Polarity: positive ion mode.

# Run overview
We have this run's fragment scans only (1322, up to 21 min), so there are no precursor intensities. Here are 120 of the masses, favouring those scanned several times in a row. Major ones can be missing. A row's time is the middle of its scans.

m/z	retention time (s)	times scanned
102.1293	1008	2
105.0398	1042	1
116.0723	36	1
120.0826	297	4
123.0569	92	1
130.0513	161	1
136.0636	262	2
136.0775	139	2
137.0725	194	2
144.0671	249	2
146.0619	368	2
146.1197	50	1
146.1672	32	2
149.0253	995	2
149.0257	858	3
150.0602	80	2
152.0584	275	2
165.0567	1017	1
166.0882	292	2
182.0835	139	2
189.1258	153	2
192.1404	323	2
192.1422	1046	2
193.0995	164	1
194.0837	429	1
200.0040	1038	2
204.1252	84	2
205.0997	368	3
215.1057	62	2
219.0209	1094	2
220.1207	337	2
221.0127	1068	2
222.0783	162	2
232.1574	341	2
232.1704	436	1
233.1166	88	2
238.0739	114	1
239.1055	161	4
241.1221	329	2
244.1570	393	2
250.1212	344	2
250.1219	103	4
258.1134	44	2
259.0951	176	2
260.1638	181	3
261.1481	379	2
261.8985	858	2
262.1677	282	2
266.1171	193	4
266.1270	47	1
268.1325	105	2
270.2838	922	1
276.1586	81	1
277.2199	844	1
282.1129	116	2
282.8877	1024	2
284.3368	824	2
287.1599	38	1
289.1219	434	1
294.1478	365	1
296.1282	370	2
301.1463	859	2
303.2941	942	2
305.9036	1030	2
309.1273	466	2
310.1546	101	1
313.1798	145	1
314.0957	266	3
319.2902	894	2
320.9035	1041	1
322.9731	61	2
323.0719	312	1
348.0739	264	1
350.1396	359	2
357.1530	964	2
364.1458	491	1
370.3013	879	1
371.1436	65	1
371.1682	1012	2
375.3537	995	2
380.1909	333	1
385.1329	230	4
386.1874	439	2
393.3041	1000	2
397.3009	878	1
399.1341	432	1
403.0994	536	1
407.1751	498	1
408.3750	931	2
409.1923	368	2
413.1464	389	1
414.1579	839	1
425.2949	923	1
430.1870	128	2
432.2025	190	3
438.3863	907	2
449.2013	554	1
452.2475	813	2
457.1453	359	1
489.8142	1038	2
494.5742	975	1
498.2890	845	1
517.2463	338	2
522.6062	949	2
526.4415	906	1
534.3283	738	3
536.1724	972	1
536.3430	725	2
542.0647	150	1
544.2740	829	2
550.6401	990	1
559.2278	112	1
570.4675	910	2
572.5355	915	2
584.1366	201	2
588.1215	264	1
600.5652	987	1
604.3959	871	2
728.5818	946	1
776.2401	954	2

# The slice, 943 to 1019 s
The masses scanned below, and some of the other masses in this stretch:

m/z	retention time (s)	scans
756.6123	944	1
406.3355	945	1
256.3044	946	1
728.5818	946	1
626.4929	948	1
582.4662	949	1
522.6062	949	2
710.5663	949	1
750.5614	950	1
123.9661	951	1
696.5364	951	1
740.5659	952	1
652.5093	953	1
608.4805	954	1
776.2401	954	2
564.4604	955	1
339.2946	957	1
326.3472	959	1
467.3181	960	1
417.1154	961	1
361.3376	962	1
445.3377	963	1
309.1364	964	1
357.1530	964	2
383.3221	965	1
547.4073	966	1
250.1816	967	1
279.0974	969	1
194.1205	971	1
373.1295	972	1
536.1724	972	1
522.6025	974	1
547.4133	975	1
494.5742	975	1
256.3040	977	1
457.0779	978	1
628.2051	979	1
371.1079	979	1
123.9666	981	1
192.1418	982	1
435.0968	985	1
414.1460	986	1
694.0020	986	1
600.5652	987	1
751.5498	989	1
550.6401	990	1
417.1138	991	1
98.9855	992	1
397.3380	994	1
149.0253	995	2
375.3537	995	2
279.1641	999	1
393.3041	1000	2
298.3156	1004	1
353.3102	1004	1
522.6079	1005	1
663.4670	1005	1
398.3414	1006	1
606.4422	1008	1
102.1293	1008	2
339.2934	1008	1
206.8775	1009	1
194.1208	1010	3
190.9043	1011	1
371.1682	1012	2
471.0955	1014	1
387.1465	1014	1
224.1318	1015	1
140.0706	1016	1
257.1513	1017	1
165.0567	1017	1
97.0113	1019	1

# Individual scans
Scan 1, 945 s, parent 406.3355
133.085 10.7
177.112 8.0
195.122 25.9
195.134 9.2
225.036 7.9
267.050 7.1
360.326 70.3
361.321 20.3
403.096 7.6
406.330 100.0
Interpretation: Ion formula probably C25H44NO3+.

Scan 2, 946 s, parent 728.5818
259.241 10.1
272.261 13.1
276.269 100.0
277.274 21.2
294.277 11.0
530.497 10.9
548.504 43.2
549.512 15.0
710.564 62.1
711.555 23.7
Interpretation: Lipid HexCer 35:2;O3 (C41H77NO9, [M+H]+); chains and positions are not fixed. (p = 0.94).
Annotated peaks: 710.564 C41H76NO8+ loss of H2O; 548.504 C35H66NO3+ loss of C6H12O6; 530.497 C35H64NO2+ loss of C6H14O7; 294.277 C19H36NO+; 276.269 C19H34N+; 272.261 C16H34NO2+; 259.241 C19H31+

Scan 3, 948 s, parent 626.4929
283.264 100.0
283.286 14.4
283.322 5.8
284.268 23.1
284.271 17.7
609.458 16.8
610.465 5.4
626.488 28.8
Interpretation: Tentatively CCCCCCCCCCCCCCCC(=O)OCCOCCOCCOCCOCCOCCOCCOCCO or a related isomer (C32H64O10, [M+NH4]+). (p = 0.70).
Annotated peaks: 626.488 C32H68NO10+ (precursor); 609.458 C32H65O10+ loss of NH3; 283.264 C18H35O2+

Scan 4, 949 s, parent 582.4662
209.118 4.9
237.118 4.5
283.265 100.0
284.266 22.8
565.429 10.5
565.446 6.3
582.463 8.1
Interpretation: Likely CCCCCCCCCCCCCCCC(=O)OCCOCCOCCOCCOCCOCCOCCO or a close isomer (C30H60O9, [M+NH4]+). (p = 0.71).
Annotated peaks: 582.463 C30H64NO9+ (precursor); 565.429 C30H61O9+ loss of NH3; 283.265 C18H35O2+; 209.118 C12H17O3+

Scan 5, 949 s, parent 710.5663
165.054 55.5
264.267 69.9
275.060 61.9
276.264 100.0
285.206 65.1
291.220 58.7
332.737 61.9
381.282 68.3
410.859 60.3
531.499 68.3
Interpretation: [M+H]+ of HexCer 18:1;O2/17:2, C41H75NO8 (rule-based lipid annotation). Double-bond positions are not determined.
Annotated peaks: 285.206 C16H29O4+; 264.267 C18H34N+; 165.054 C9H9O3+

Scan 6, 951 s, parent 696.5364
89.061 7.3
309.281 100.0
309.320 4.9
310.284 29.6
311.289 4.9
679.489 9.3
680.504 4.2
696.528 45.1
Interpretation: Tentatively CCCCCCCCC=CCCCCCCCC(=O)OCCOCCOCCOCCOCCOCCOCCOCCOCCO or a related isomer (C36H70O11, [M+NH4]+). (p = 0.53).
Annotated peaks: 696.528 C36H74NO11+ (precursor); 309.281 C20H37O2+; 89.061 C4H9O2+

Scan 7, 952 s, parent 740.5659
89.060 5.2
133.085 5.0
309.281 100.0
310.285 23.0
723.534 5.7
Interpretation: C38H78NO12+; most likely C38H74O12 as [M+NH4]+. No structure assigned. (p = 0.96). Likely class: Fatty Acyls.
Ranked candidates for C38H74O12 [M+NH4]+: CCCCCCCCC=CCCCCCCCC(=O)OCCOCCOCCOCCOCCOCCOCCOCCOCCOCCO (in silico): 0.22; other: 0.78
Annotated peaks: 723.534 C38H75O12+ loss of NH3; 309.281 C20H37O2+; 133.085 C6H13O3+; 89.060 C4H9O2+

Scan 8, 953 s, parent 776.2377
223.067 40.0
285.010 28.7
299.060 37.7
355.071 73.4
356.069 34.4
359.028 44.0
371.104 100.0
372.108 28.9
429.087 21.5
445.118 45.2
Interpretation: Reads as siloxane background ion. A better scan would help confirm this. (p = 0.93)

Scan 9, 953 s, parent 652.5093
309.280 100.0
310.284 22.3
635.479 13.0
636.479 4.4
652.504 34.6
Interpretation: Tentatively CCCCCCCCC=CCCCCCCCC(=O)OCCOCCOCCOCCOCCOCCOCCOCCO or a related isomer (C34H66O10, [M+NH4]+). (p = 0.60).
Annotated peaks: 652.504 C34H70NO10+ (precursor); 635.479 C34H67O10+ loss of NH3; 309.280 C20H37O2+

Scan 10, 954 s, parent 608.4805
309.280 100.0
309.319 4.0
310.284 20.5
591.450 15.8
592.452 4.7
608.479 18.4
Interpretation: C32H66NO9+; most likely C32H62O9 as [M+NH4]+. No structure assigned. (p = 0.96).
Ranked candidates for C32H62O9 [M+NH4]+: CCCCCCCCC=CCCCCCCCC(=O)OCCOCCOCCOCCOCCOCCOCCO (in silico): 0.16; other: 0.84
Annotated peaks: 608.479 C32H66NO9+ (precursor); 591.450 C32H63O9+ loss of NH3; 309.280 C20H37O2+

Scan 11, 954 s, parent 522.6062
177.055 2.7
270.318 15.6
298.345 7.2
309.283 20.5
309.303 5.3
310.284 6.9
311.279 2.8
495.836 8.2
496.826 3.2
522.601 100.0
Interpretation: Ion formula probably C36H76N+. This spectrum alone may not be enough to confirm it.

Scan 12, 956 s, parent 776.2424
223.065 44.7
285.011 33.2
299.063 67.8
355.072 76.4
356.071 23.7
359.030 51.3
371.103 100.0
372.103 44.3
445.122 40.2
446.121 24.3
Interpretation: Reads as siloxane background ion. A better scan would help confirm this. (p = 0.91)

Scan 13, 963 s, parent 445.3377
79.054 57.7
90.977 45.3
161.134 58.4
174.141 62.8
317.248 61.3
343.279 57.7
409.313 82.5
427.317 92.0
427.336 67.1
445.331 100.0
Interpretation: Mass differences fit 2 H2O to 409.313.

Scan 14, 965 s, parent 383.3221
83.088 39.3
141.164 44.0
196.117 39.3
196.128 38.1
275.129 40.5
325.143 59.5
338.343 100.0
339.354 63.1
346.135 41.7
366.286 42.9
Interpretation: Ion formula probably C23H43O4+. This spectrum alone may not be enough to confirm it.

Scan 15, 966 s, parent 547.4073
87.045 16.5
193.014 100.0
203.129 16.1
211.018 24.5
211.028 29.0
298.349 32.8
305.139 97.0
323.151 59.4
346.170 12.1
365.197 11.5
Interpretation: C33H55O6+; most likely C33H54O6 as [M+H]+. No structure assigned. (p = 0.82).
Ranked candidates for C33H54O6 [M+H]+: Tris(2-ethylhexyl)trimellitate, CCCCC(CC)COC(=O)c1ccc(C(=O)OCC(CC)CCCC)c(C(=O)OCC(CC)CCCC)c1: 0.21; trioctyl benzene-1,2,4-tricarboxylate, CCCCCCCCOC(=O)c1ccc(C(=O)OCCCCCCCC)c(C(=O)OCCCCCCCC)c1: 0.19; other: 0.60
Annotated peaks: 365.197 C20H29O6+ loss of C13H26; 323.151 C17H23O6+; 305.139 C17H21O5+; 203.129 C10H19O4+; 193.014 C9H5O5+; 87.045 C4H7O2+

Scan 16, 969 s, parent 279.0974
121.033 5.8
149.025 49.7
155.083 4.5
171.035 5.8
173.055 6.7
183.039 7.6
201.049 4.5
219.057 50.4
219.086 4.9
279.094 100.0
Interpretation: Ion formula probably C18H16OP+.

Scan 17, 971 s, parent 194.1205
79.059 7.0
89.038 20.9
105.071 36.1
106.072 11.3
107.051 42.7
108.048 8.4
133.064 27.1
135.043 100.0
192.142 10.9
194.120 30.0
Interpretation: Ion formula C11H16NO2+; adduct and structure open. (p = 0.93).
Annotated peaks: 194.120 C11H16NO2+ (precursor); 135.043 C8H7O2+ loss of C3H9N; 133.064 C9H9O+ loss of C2H7NO; 107.051 C7H7O+ loss of C4H9NO; 105.071 C8H9+ loss of C3H7NO2; 89.038 C7H5+ loss of C4H11NO2

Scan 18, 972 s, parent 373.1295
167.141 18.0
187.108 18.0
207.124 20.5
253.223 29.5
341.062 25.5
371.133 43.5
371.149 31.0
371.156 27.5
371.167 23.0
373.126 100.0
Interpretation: Not annotated.

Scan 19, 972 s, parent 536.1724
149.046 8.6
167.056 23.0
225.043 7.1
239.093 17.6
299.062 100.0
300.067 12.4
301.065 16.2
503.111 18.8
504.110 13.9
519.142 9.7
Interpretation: Reads as siloxane background ion. (p = 0.95)

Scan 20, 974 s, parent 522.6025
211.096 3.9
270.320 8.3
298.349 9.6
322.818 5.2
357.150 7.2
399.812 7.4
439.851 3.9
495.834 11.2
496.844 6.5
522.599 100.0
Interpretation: Ion formula probably C36H76N+.

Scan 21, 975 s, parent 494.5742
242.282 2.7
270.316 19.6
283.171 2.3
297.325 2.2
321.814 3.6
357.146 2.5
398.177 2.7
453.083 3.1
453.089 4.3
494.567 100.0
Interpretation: Formula candidates: C34H72N+ 0.11.

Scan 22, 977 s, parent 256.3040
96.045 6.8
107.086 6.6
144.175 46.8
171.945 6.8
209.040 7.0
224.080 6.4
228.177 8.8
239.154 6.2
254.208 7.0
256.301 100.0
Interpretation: Unknown.

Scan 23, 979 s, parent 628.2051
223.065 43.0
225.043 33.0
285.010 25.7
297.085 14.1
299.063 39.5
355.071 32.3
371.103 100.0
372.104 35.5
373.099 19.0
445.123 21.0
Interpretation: Reads as siloxane background ion. (p = 0.95)

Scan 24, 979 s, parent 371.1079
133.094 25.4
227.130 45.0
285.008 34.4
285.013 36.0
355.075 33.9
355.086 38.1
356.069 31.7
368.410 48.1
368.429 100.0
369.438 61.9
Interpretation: Not annotated.

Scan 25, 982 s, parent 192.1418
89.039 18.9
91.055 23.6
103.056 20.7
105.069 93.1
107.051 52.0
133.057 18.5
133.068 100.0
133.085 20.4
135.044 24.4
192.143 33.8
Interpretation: Ion formula probably C12H18NO+. Some main peaks are unassigned, so the spectrum may be mixed.

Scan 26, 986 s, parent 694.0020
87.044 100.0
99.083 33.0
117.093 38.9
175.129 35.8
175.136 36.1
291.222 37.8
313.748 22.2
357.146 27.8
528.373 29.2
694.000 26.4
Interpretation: Low-mass fragments fit 117.093 C6H13O2+, 87.044 C4H7O2+.

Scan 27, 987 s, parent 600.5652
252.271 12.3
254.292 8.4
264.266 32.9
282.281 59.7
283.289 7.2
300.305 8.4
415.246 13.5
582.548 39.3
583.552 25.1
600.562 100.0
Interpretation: Ion formula probably C36H74NO5+. (p = 0.57).
Annotated peaks: 600.562 C36H74NO5+ (precursor); 582.548 C36H72NO4+ loss of H2O; 282.281 C18H36NO+; 264.266 C18H34N+; 252.271 C17H34N+

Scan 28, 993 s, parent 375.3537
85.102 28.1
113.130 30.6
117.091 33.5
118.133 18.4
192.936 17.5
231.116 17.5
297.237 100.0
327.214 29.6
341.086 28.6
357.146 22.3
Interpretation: Low-mass fragments fit 118.133 C5H16N3+, 85.102 C6H13+.

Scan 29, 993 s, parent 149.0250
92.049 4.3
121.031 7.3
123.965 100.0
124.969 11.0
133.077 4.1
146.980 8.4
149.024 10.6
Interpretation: Reads as inorganic or metal-containing ion. (p = 0.80)

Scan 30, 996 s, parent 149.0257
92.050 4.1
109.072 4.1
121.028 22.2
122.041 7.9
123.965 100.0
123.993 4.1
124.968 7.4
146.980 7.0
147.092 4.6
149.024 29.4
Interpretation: Reads as inorganic or metal-containing ion. (p = 0.80)

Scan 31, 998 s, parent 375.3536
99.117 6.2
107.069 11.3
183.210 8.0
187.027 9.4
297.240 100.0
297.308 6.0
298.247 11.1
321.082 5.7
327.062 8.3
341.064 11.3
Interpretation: Low-mass fragments fit 107.069 C4H11O3+, 99.117 C7H15+.

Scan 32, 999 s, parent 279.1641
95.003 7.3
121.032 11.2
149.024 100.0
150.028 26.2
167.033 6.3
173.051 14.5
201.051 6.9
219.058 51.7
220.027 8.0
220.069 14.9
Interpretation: C16H23O4+; most likely C16H22O4 as [M+H]+. No structure assigned.

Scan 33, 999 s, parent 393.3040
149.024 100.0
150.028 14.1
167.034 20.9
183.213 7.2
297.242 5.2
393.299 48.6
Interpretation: C22H42NaO4+; most likely C22H42O4 as [M+Na]+. No structure assigned.

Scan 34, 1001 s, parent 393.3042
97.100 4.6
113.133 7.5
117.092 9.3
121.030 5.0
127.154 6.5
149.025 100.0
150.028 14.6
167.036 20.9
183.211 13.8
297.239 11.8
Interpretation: Ion formula probably C22H42NaO4+. A better scan would help confirm this.

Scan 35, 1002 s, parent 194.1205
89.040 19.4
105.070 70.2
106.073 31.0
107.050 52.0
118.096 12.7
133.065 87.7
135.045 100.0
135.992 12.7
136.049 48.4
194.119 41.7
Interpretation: Ion formula C11H16NO2+; adduct and structure open. (p = 0.98).
Annotated peaks: 194.119 C11H16NO2+ (precursor); 135.045 C8H7O2+ loss of C3H9N; 133.065 C9H9O+ loss of C2H7NO; 107.050 C7H7O+ loss of C4H9NO; 105.070 C8H9+ loss of C3H7NO2; 89.040 C7H5+ loss of C4H11NO2

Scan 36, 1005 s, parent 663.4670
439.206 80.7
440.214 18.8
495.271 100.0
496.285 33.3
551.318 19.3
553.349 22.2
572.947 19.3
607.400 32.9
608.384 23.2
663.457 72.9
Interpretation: Mass differences fit C4H8 to 607.400.

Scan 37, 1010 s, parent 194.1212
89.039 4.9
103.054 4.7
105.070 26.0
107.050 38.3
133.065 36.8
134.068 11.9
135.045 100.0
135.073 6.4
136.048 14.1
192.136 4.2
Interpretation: Ion formula probably C11H16NO2+. (p = 0.68).
Ranked candidates for C11H15NO2 [M+H]+: 3,4-Methylenedioxy-N-methylamphetamine (MDMA), CNC(C)Cc1ccc2c(c1)OCO2: 0.26; other: 0.74
Annotated peaks: 135.045 C8H7O2+ loss of C3H9N; 133.065 C9H9O+ loss of C2H7NO; 107.050 C7H7O+ loss of C4H9NO; 105.070 C8H9+ loss of C3H7NO2; 103.054 C8H7+ loss of C3H9NO2; 89.039 C7H5+ loss of C4H11NO2

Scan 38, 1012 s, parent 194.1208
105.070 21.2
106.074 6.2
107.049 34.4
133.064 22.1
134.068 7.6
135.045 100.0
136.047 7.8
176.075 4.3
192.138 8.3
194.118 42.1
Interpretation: Ion formula probably C11H16NO2+. (p = 0.79).
Annotated peaks: 194.118 C11H16NO2+ (precursor); 135.045 C8H7O2+ loss of C3H9N; 133.064 C9H9O+ loss of C2H7NO; 107.049 C7H7O+ loss of C4H9NO; 105.070 C8H9+ loss of C3H7NO2

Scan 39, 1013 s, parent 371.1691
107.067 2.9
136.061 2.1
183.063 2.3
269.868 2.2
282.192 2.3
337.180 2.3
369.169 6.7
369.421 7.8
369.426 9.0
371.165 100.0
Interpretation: Mass differences fit H2S to 337.180.

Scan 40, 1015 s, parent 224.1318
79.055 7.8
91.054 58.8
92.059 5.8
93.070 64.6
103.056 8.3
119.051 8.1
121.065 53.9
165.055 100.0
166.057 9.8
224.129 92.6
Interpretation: Ion formula C12H18NO3+; adduct and structure open. (p = 1.00).
Annotated peaks: 224.129 C12H18NO3+ (precursor); 165.055 C9H9O3+ loss of C3H9N; 121.065 C8H9O+ loss of C4H9NO2; 119.051 C8H7O+ loss of C4H11NO2; 103.056 C8H7+ loss of C4H11NO3; 93.070 C7H9+ loss of C5H9NO3; 91.054 C7H7+ loss of C5H11NO3; 79.055 C6H7+ loss of C6H11NO3

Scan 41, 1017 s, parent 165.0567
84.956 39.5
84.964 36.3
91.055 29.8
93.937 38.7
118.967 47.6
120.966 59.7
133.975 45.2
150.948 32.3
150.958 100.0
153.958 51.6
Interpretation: Ion formula probably C9H9O3+. Possibly formed in the source. Some main peaks are unassigned, so the spectrum may be mixed.

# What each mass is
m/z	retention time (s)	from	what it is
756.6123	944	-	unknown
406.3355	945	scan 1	tentatively C25H44NO3+
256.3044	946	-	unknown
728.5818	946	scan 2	HexCer 35:2;O3, C41H77NO9 [M+H]+
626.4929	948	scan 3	tentatively CCCCCCCCCCCCCCCC(=O)OCCOCCOCCOCCOCCOCCOCCOCCO or an isomer, C32H64O10 [M+NH4]+, usually a lab contaminant
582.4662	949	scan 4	likely CCCCCCCCCCCCCCCC(=O)OCCOCCOCCOCCOCCOCCOCCO or an isomer, C30H60O9 [M+NH4]+, usually a lab contaminant
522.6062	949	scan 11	tentatively C36H76N+
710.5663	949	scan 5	HexCer 18:1;O2/17:2, C41H75NO8 [M+H]+
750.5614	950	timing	probably [M+Na]+ of the molecule that gives 728.5818 (HexCer 35:2;O3)
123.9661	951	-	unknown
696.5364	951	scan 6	tentatively CCCCCCCCC=CCCCCCCCC(=O)OCCOCCOCCOCCOCCOCCOCCOCCOCCO or an isomer, C36H70O11 [M+NH4]+, usually a lab contaminant
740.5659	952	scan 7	probably C38H74O12 [M+NH4]+
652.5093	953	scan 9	tentatively CCCCCCCCC=CCCCCCCCC(=O)OCCOCCOCCOCCOCCOCCOCCOCCO or an isomer, C34H66O10 [M+NH4]+, usually a lab contaminant
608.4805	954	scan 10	probably C32H62O9 [M+NH4]+
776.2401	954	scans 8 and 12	probably a siloxane background ion
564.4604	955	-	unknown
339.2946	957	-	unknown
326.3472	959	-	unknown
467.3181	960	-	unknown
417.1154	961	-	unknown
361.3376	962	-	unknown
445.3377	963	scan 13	unknown
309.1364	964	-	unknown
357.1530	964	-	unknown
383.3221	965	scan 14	tentatively C23H43O4+
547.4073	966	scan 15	probably C33H54O6 [M+H]+
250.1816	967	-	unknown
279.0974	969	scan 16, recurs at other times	tentatively C18H16OP+ (perhaps background, or a peak's tail)
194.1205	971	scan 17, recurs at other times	C11H16NO2+ (perhaps background, or a peak's tail)
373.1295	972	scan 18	unknown
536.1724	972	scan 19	probably a siloxane background ion
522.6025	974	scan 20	tentatively C36H76N+
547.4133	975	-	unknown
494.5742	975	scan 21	unknown
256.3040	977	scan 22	unknown
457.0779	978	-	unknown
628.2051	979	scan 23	probably a siloxane background ion
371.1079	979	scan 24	unknown
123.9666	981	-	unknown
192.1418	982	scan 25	tentatively C12H18NO+ (the spectrum may be mixed)
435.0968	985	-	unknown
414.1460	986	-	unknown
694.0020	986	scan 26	unknown
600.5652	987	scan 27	tentatively C36H74NO5+
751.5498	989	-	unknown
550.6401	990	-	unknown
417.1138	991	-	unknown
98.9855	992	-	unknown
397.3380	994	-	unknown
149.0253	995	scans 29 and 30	probably an inorganic or metal-containing ion
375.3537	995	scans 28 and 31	unknown
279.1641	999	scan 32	probably C16H22O4 [M+H]+
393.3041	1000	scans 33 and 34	probably C22H42O4 [M+Na]+
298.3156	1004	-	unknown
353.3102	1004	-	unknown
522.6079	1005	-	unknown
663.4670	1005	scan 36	unknown
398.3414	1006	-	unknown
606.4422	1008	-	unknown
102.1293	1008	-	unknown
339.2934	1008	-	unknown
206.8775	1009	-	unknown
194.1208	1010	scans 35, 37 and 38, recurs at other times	C11H16NO2+ (perhaps background, or a peak's tail)
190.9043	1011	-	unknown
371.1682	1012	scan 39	unknown
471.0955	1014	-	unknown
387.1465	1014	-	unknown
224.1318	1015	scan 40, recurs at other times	C12H18NO3+ (perhaps background, or a peak's tail)
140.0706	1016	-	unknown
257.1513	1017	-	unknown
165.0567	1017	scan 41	tentatively C9H9O3+ (the spectrum may be mixed)
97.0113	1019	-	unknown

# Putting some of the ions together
- At 946 s, 2 masses probably come from one molecule, HexCer 35:2;O3 (C41H77NO9): 728.5818 [M+H]+ and 750.5614 [M+Na]+.